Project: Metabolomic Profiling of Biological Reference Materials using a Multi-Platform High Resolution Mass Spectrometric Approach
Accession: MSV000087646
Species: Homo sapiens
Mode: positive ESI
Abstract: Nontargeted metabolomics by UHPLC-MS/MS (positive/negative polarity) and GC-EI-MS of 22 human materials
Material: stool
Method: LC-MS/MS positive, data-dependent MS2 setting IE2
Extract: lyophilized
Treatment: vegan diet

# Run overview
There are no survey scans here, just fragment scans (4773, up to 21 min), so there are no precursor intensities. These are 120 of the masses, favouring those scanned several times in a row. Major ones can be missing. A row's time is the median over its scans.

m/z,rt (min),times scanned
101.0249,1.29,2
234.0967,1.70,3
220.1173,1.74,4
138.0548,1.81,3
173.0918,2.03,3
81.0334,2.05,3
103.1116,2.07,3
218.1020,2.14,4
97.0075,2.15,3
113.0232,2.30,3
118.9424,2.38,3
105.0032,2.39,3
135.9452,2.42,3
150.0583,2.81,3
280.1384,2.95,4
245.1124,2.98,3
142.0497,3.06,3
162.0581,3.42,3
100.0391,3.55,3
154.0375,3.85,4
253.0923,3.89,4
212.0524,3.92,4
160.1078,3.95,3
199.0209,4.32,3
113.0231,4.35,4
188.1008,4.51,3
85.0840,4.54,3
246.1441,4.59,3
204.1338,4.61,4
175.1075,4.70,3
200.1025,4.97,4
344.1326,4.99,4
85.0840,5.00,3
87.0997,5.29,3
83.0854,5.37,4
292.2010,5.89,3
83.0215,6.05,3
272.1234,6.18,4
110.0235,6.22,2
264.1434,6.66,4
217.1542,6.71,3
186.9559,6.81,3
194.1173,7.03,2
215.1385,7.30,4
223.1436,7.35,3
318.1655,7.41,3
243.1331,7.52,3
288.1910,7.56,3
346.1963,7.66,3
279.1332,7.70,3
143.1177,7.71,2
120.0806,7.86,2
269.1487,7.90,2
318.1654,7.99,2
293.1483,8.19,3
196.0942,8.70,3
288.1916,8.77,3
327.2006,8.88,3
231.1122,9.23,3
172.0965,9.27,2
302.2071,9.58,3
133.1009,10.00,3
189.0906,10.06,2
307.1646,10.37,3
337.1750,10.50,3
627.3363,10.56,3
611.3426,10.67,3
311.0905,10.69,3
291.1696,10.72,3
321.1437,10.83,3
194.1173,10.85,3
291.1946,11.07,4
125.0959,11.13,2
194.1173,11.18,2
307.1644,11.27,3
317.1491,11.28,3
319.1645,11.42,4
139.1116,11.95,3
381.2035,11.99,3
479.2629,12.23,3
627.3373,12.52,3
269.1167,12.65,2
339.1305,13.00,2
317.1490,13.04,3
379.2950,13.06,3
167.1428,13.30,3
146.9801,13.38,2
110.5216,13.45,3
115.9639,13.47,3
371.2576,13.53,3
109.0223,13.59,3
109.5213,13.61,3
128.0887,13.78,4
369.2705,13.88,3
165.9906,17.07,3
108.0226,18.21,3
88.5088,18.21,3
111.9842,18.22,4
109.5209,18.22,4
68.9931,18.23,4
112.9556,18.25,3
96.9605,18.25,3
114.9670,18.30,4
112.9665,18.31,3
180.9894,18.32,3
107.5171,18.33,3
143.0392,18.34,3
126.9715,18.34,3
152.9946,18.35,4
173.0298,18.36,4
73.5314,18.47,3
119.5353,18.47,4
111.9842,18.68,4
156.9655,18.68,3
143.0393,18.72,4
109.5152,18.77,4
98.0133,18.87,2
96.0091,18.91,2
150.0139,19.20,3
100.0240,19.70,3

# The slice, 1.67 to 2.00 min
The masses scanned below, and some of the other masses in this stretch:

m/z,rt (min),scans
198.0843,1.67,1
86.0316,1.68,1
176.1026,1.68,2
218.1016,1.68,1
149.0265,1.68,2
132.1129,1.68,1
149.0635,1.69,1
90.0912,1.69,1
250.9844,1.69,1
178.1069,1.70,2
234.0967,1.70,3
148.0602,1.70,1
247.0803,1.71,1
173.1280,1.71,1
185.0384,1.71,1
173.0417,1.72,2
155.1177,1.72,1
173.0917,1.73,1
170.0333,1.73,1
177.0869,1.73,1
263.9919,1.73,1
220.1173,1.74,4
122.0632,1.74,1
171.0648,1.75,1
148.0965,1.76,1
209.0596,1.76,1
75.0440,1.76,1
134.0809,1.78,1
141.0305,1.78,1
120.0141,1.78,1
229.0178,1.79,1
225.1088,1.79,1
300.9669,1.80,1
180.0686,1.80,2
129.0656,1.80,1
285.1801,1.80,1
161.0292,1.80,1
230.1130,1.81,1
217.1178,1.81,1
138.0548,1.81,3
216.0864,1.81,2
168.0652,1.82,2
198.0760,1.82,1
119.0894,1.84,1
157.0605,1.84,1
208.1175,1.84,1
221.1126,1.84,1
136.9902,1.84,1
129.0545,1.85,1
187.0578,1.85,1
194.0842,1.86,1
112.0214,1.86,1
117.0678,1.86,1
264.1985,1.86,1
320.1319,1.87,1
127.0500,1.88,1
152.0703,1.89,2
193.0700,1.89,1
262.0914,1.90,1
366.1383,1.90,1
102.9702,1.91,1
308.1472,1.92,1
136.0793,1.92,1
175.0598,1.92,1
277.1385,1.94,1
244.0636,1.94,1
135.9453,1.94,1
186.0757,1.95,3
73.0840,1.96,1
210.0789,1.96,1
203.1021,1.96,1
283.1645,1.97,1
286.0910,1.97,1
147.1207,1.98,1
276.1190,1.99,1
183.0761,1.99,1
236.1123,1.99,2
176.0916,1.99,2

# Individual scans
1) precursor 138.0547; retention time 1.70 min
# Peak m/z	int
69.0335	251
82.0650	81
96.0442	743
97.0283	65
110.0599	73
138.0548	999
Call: Ion formula C7H8NO2+; adduct and structure open. Estimated probability 1.00.
Fragment ions: m/z 69.0335 C4H5O+ | m/z 82.0650 C5H8N+ | m/z 96.0442 C5H6NO+ | m/z 97.0283 C5H5O2+ | m/z 110.0599 C6H8NO+ | m/z 138.0548 precursor

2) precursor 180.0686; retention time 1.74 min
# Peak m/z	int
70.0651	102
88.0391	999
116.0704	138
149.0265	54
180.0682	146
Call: [M+H]+ of C6H13NO3S, probably 2-(methylamino)-4-methylsulfinylbutanoic acid, CNC(CC[S+](C)[O-])C(=O)O. Estimated probability 0.74. Likely class: Carboxylic acids and derivatives.
Ranked candidates for C6H13NO3S [M+H]+: 2-(methylamino)-4-methylsulfinylbutanoic acid, CNC(CC[S+](C)[O-])C(=O)O, p=74% | not listed, p=26%
Fragment ions: m/z 70.0651 C4H8N+ | m/z 88.0391 C3H6NO2+ | m/z 116.0704 C5H10NO2+ (*CCC(NC)C(=O)O) | m/z 149.0265 C5H9O3S+ | m/z 180.0682 precursor

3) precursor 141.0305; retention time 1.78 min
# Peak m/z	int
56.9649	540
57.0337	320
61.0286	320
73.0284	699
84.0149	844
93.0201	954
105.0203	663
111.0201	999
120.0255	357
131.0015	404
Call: Mass differences fit CH2O to 111.0201. Low-mass fragments fit 73.0284 C3H5O2+, 61.0286 C2H5O2+, 57.0337 C3H5O+.

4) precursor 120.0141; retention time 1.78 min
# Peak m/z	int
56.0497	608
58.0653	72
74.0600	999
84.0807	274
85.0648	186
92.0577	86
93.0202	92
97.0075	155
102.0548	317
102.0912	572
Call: Unknown.

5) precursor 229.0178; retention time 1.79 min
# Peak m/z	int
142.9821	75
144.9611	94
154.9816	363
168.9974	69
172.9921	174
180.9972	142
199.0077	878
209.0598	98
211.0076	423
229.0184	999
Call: Mass differences fit H2O to 211.0076, CH2O to 199.0077.

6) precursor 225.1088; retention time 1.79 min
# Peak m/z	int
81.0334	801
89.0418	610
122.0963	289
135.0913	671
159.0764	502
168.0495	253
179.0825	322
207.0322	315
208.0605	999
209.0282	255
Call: Low-mass fragments fit 159.0764 C6H11N2O3+, 135.0913 C8H11N2+.

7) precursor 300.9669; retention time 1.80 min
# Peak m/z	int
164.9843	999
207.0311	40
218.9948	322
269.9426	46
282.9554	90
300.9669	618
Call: Tentative formulas, best first: C9H6N2O6PS+ 0.10.

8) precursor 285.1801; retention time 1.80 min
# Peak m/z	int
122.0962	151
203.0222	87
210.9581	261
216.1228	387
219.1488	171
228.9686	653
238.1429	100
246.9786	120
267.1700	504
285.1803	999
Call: Ion formula C14H25N2O4+; adduct and structure open. Estimated probability 0.95.
Fragment ions: m/z 122.0962 C8H12N+ | m/z 216.1228 C10H18NO4+ | m/z 219.1488 C13H19N2O+ | m/z 238.1429 C13H20NO3+ | m/z 267.1700 C14H23N2O3+ | m/z 285.1803 precursor

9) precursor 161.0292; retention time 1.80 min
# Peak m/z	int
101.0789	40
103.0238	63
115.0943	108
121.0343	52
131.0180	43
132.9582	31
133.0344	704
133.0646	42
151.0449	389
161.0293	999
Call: Probably not a sample metabolite as such: magnesium adduct ion, MgC4H9O5+. A better scan would help confirm this. Estimated probability 0.92.

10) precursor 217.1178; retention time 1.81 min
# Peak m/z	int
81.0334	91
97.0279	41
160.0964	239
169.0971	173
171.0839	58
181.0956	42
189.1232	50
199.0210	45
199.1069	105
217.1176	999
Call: Ion formula C9H17N2O4+; adduct and structure open. Estimated probability 0.99.
Ranked candidates for C9H16N2O4 [M+H]+: allosamizoline, CN(C)C1=NC2C(O)C(O)C(CO)C2O1, p=10% | not listed, p=90%
Fragment ions: m/z 81.0334 C5H5O+ | m/z 97.0279 C5H5O2+ | m/z 160.0964 C7H14NO3+ | m/z 169.0971 C8H13N2O2+ | m/z 189.1232 C8H17N2O3+ | m/z 199.1069 C9H15N2O3+ | m/z 217.1176 precursor

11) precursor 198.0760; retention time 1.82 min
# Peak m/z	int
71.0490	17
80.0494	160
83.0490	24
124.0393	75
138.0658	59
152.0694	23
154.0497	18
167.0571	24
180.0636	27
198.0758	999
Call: Ion formula C9H12NO4+; adduct and structure open. May be an in-source fragment. Estimated probability 0.97.
Fragment ions: m/z 71.0490 C4H7O+ | m/z 80.0494 C5H6N+ | m/z 83.0490 C5H7O+ | m/z 124.0393 C6H6NO2+ | m/z 152.0694 C8H10NO2+ | m/z 154.0497 C7H8NO3+ | m/z 167.0571 C8H9NO3+• | m/z 198.0758 precursor

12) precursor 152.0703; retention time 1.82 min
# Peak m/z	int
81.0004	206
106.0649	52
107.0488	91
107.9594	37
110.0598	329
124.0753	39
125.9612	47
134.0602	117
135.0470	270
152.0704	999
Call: Ion C8H10NO2+, likely [M+H]+ of C8H9NO2; structure open. Estimated probability 0.76.
Fragment ions: m/z 106.0649 C7H8N+ | m/z 107.0488 C7H7O+ | m/z 110.0598 C6H8NO+ | m/z 124.0753 C7H10NO+ | m/z 134.0602 C8H8NO+ | m/z 152.0704 precursor

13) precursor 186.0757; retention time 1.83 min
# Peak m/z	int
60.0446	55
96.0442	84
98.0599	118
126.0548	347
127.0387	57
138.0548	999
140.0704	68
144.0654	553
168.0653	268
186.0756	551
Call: Ion formula C8H12NO4+; adduct and structure open. Estimated probability 1.00. Likely class: Organooxygen compounds.
Fragment ions: m/z 60.0446 C2H6NO+ | m/z 96.0442 C5H6NO+ | m/z 98.0599 C5H8NO+ | m/z 126.0548 C6H8NO2+ | m/z 127.0387 C6H7O3+ | m/z 138.0548 C7H8NO2+ | m/z 140.0704 C7H10NO2+ | m/z 144.0654 C6H10NO3+ | m/z 168.0653 C8H10NO3+ | m/z 186.0756 precursor

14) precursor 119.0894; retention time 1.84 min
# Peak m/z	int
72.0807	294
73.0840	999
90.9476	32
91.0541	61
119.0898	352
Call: Ion formula C5H12NO2+; adduct and structure open. What was isolated is the M+1 isotope of that ion.

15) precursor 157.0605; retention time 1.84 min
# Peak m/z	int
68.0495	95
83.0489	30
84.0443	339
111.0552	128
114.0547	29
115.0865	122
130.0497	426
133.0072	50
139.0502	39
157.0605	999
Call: Ion formula C6H9N2O3+; adduct and structure open. Estimated probability 1.00.
Ranked candidates for C6H10N2O4 [M+H-H2O]+: 2-amino-5-formamido-5-oxopentanoic acid, NC(CCC(=O)NC=O)C(=O)O, p=16% | not listed, p=84%
Fragment ions: m/z 68.0495 C4H6N+ | m/z 83.0489 C5H7O+ | m/z 84.0443 C4H6NO+ | m/z 111.0552 C5H7N2O+ | m/z 114.0547 C5H8NO2+ | m/z 130.0497 C5H8NO3+ | m/z 139.0502 C6H7N2O2+ | m/z 157.0605 precursor

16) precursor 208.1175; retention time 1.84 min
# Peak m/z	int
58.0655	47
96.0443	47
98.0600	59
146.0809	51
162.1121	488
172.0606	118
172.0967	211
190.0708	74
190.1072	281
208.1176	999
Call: Ion C8H18NO5+, likely [M+H]+ of C8H17NO5; structure open. Estimated probability 0.98.
Ranked candidates for C8H17NO5 [M+H]+: CC(C)(NCC(O)C(O)CO)C(=O)O, p=8% | CCC(NCC(O)C(O)CO)C(=O)O (in silico), p=3% | not listed, p=89%
Fragment ions: m/z 58.0655 C3H8N+ | m/z 96.0443 C5H6NO+ | m/z 98.0600 C5H8NO+ | m/z 146.0809 C6H12NO3+ | m/z 162.1121 C7H16NO3+ | m/z 172.0967 C8H14NO3+ | m/z 190.1072 C8H16NO4+ | m/z 208.1176 precursor

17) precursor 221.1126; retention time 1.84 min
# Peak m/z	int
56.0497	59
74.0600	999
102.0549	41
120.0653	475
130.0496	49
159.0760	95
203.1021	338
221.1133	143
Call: [M+H]+ of C8H16N2O5; a weak lead is threonyl-threonine, CC(O)C(N)C(=O)NC(C(=O)O)C(C)O or something close to it. Estimated probability 0.65.
Fragment ions: m/z 56.0497 C3H6N+ | m/z 74.0600 C3H8NO+ | m/z 102.0549 C4H8NO2+ | m/z 120.0653 C4H10NO3+ | m/z 130.0496 C5H8NO3+ | m/z 159.0760 C6H11N2O3+ | m/z 203.1021 C8H15N2O4+ | m/z 221.1133 precursor

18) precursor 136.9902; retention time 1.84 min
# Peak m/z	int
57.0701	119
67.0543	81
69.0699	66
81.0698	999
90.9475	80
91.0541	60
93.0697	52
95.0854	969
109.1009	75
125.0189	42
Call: Tentative composition C3H5O4S+. This ion alone may not settle the call. Much of the strong signal is not assigned to this ion.

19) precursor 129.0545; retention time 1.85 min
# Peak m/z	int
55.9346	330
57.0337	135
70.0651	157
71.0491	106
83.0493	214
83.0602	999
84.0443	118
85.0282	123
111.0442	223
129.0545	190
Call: Mass differences fit H2O to 111.0442, CH2O2 to 83.0493. Low-mass fragments fit 111.0442 C6H7O2+, 85.0282 C4H5O2+, 84.0443 C4H6NO+, 83.0602 C4H7N2+, 83.0493 C5H7O+, 71.0491 C4H7O+, 57.0337 C3H5O+.

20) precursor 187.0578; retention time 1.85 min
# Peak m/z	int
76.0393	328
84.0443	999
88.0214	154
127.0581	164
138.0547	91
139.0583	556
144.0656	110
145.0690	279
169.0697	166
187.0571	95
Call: Tentative composition C6H12NaO5+. This ion alone may not settle the call. Much of the strong signal is not assigned to this ion.

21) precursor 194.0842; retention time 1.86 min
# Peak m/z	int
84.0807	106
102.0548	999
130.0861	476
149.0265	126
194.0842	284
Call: Ion C7H16NO3S+, likely [M+H]+ of C7H15NO3S; structure open. Estimated probability 0.98. Likely class: Carboxylic acids and derivatives.
Ranked candidates for C7H15NO3S [M+H]+: CCNC(CCS(C)=O)C(=O)O (in silico), p=19% | not listed, p=81%
Fragment ions: m/z 84.0807 C5H10N+ | m/z 102.0548 C4H8NO2+ | m/z 130.0861 C6H12NO2+ | m/z 149.0265 C5H9O3S+ | m/z 194.0842 precursor

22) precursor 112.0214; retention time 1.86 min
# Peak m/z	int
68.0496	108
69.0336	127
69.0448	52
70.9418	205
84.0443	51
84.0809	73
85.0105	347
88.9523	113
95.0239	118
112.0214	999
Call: Tentative composition C5H6NS+.

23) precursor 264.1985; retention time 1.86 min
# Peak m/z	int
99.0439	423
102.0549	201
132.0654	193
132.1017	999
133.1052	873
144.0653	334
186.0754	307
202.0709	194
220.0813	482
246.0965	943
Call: Low-mass fragments fit 132.1017 C6H14NO2+.

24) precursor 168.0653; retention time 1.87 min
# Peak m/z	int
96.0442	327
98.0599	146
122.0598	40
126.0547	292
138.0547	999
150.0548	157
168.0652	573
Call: Ion formula C8H10NO3+; adduct and structure open. Estimated probability 1.00.
Fragment ions: m/z 96.0442 C5H6NO+ | m/z 98.0599 C5H8NO+ | m/z 126.0547 C6H8NO2+ | m/z 138.0547 C7H8NO2+ | m/z 150.0548 C8H8NO2+ | m/z 168.0652 precursor

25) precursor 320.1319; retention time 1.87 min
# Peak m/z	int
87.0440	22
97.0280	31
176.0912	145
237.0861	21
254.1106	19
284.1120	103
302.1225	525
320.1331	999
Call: Mass differences fit H2O to 302.1225, 2 H2O to 284.1120. Low-mass fragments fit 97.0280 C5H5O2+.

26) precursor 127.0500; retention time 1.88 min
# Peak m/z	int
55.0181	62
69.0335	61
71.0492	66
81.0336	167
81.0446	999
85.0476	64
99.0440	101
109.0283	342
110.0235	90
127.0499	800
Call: Ion C5H7N2O2+, likely [M+H]+ of C5H6N2O2; structure open. Estimated probability 0.95.
Ranked candidates for C5H6N2O2 [M+H]+: 4-imidazoleacetic acid, O=C(O)Cc1cnc[nH]1, p=36% | 4,5-dihydropyrimidine-4-carboxylic acid, O=C(O)C1CC=NC=N1, p=7% | not listed, p=57%
Fragment ions: m/z 55.0181 C3H3O+ | m/z 69.0335 C4H5O+ | m/z 71.0492 C4H7O+ | m/z 81.0446 C4H5N2+ | m/z 110.0235 C5H4NO2+ | m/z 127.0499 precursor

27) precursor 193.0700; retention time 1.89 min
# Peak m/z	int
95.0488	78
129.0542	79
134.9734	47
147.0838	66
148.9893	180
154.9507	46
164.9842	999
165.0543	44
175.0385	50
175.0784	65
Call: Tentative composition C7H13O6+. Much of the strong signal is not assigned to this ion.

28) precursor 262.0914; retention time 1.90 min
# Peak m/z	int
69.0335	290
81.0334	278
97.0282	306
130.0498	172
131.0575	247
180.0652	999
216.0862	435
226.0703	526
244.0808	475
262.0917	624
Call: Ion formula C10H16NO7+; adduct and structure open. Estimated probability 0.94.
Fragment ions: m/z 69.0335 C4H5O+ | m/z 81.0334 C5H5O+ | m/z 97.0282 C5H5O2+ | m/z 130.0498 C5H8NO3+ | m/z 180.0652 C9H10NO3+ | m/z 216.0862 C9H14NO5+ | m/z 226.0703 C10H12NO5+ | m/z 244.0808 C10H14NO6+ | m/z 262.0917 precursor

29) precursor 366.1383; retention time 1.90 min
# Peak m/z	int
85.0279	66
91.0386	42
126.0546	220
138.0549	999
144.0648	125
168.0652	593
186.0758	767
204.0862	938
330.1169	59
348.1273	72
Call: Ion C14H24NO10+, likely [M+H-H2O]+ of C14H25NO11; structure open. Estimated probability 0.98.
Ranked candidates for C14H25NO11 [M+H-H2O]+: Glycan Lacto-N-biose, CC(=O)NC1C(O)OC(CO)C(O)C1OC1OC(CO)C(O)C(O)C1O, p=6% | Gal.beta.1-4GlcNAc, CC(=O)NC1C(O)OC(CO)C(OC2OC(CO)C(O)C(O)C2O)C1O, p=4% | not listed, p=90%
Fragment ions: m/z 85.0279 C4H5O2+ | m/z 91.0386 C3H7O3+ | m/z 126.0546 C6H8NO2+ | m/z 138.0549 C7H8NO2+ | m/z 144.0648 C6H10NO3+ | m/z 168.0652 C8H10NO3+ | m/z 186.0758 C8H12NO4+ | m/z 204.0862 C8H14NO5+ | m/z 330.1169 C14H20NO8+ | m/z 348.1273 C14H22NO9+

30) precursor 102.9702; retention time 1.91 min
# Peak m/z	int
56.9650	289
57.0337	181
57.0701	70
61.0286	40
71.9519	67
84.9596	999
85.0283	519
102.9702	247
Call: Mass differences fit H2O to 84.9596, CH2O2 to 56.9650.

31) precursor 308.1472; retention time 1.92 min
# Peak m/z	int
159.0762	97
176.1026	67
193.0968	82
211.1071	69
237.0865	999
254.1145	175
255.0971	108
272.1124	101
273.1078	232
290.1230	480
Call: Low-mass fragments fit 159.0762 C6H11N2O3+.

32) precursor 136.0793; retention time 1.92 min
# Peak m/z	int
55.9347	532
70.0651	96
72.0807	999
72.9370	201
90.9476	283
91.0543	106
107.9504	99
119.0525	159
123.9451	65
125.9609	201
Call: Tentative composition C5H14NOS+. This spectrum alone may not be enough to confirm it.

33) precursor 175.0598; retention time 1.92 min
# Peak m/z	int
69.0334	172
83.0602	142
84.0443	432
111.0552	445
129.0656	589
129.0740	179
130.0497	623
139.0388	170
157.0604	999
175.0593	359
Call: Ion formula C7H11O5+; adduct and structure open. A better scan would help confirm this. Much of the strong signal is not assigned to this ion.

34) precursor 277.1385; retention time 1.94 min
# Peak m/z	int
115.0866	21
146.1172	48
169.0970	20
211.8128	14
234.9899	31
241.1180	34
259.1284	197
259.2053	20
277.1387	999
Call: Tentative composition C11H21N2O6+. Estimated probability 0.83.
Ranked candidates for C11H20N2O6 [M+H]+: O=CC(NCC1CCC(=O)N1)C(O)C(O)C(O)CO, p=20% | not listed, p=80%
Fragment ions: m/z 115.0866 C5H11N2O+ | m/z 146.1172 C7H16NO2+ | m/z 169.0970 C8H13N2O2+ | m/z 241.1180 C11H17N2O4+ | m/z 259.1284 C11H19N2O5+ | m/z 277.1387 precursor

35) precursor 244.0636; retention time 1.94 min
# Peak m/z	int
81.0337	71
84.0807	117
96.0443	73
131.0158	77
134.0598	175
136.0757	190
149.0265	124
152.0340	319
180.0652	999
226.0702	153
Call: Ion C10H14NO4S+, likely [M+H]+ of C10H13NO4S; structure open. Estimated probability 0.84.
Fragment ions: m/z 81.0337 C5H5O+ | m/z 84.0807 C5H10N+ | m/z 96.0443 C5H6NO+ | m/z 131.0158 C5H7O2S+ | m/z 134.0598 C8H8NO+ | m/z 136.0757 C8H10NO+ | m/z 149.0265 C5H9O3S+ | m/z 152.0340 C7H6NO3+ | m/z 180.0652 C9H10NO3+

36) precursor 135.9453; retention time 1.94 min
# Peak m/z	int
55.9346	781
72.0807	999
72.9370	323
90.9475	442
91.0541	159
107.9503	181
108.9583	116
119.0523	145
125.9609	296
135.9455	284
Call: Reads as inorganic or metal-containing ion. Estimated probability 0.65.

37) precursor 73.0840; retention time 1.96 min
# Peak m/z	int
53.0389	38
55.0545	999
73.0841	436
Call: Tentative composition C4H10N+. What was isolated is the M+1 isotope of that ion. Estimated probability 0.86.

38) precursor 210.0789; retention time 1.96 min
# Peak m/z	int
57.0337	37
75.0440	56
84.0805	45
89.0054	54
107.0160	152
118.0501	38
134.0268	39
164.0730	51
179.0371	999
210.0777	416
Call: Ion formula C7H16NO4S+; adduct and structure open. Estimated probability 1.00.
Fragment ions: m/z 75.0440 C3H7O2+ | m/z 84.0805 C5H10N+ | m/z 89.0054 C3H5OS+ | m/z 107.0160 C3H7O2S+ | m/z 164.0730 C6H14NO2S+ | m/z 179.0371 C6H11O4S+ | m/z 210.0777 precursor

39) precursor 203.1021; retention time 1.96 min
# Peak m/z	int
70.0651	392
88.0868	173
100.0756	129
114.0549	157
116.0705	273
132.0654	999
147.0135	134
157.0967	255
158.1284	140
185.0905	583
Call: Mass differences fit CH2O2 to 157.0967. Low-mass fragments fit 157.0967 C7H13N2O2+, 132.0654 C5H10NO3+, 116.0705 C5H10NO2+, 114.0549 C5H8NO2+, 100.0756 C5H10NO+, 70.0651 C4H8N+.

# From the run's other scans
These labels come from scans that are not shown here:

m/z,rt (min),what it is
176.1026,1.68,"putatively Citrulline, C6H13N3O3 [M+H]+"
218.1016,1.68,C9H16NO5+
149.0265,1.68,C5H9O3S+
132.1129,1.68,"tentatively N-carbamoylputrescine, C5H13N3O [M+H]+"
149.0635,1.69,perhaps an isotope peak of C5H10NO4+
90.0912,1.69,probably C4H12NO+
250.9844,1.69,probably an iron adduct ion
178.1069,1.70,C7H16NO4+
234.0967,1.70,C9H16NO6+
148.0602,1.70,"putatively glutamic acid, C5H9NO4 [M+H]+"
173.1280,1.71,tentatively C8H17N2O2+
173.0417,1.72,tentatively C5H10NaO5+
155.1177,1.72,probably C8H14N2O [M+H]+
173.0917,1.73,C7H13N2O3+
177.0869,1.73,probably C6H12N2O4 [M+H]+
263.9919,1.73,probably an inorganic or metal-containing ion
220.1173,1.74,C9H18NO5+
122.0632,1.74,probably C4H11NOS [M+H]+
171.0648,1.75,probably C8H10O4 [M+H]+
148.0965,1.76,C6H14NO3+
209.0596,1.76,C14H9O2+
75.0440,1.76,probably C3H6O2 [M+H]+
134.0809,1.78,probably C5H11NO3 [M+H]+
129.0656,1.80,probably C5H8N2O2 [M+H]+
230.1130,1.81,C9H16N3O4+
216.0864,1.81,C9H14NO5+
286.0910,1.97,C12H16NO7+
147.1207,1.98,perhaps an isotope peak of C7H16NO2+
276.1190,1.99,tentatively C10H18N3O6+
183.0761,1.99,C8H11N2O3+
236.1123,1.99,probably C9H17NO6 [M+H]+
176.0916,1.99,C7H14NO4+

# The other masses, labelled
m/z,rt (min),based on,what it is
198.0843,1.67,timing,probably [M+Na]+ of the molecule that gives 176.1026 (putatively Citrulline)
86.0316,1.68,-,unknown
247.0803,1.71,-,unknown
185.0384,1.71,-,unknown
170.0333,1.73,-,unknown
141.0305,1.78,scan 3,unknown
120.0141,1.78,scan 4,unknown
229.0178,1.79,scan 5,unknown
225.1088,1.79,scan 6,unknown
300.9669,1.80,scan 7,unknown
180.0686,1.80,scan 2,"likely 2-(methylamino)-4-methylsulfinylbutanoic acid, C6H13NO3S [M+H]+"
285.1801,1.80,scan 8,C14H25N2O4+
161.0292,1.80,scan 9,probably a magnesium adduct ion
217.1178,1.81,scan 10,C9H17N2O4+
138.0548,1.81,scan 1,C7H8NO2+
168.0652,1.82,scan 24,C8H10NO3+
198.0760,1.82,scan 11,C9H12NO4+
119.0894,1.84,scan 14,perhaps an isotope peak of C5H12NO2+
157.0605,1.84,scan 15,C6H9N2O3+
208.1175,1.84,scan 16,probably C8H17NO5 [M+H]+
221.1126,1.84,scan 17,"tentatively threonyl-threonine or an isomer, C8H16N2O5 [M+H]+"
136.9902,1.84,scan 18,tentatively C3H5O4S+ (the spectrum may be mixed)
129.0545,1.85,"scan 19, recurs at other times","unknown (perhaps background, or a peak's tail)"
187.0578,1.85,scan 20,tentatively C6H12NaO5+ (the spectrum may be mixed)
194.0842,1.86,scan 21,probably C7H15NO3S [M+H]+
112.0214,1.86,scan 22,tentatively C5H6NS+
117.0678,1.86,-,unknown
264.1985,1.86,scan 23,unknown
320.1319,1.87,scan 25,unknown
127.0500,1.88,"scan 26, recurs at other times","probably C5H6N2O2 [M+H]+ (perhaps background, or a peak's tail)"
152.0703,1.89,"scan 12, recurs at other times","probably C8H9NO2 [M+H]+ (perhaps background, or a peak's tail)"
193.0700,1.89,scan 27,tentatively C7H13O6+ (the spectrum may be mixed)
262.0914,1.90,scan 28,C10H16NO7+
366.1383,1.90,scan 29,probably C14H25NO11 [M+H-H2O]+
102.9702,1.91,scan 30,unknown
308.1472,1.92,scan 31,unknown
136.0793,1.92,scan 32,tentatively C5H14NOS+
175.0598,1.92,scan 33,probably C7H11O5+ (the spectrum may be mixed)
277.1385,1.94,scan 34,tentatively C11H21N2O6+
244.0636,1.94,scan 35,probably C10H13NO4S [M+H]+
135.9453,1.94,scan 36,probably an inorganic or metal-containing ion
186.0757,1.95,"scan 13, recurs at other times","C8H12NO4+ (perhaps background, or a peak's tail)"
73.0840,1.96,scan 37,perhaps an isotope peak of C4H10N+
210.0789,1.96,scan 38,C7H16NO4S+
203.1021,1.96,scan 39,unknown
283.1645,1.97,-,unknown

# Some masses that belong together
- At 1.68 min, 2 masses probably come from one molecule, putatively Citrulline (C6H13N3O3): 176.1026 [M+H]+ and 198.0843 [M+Na]+.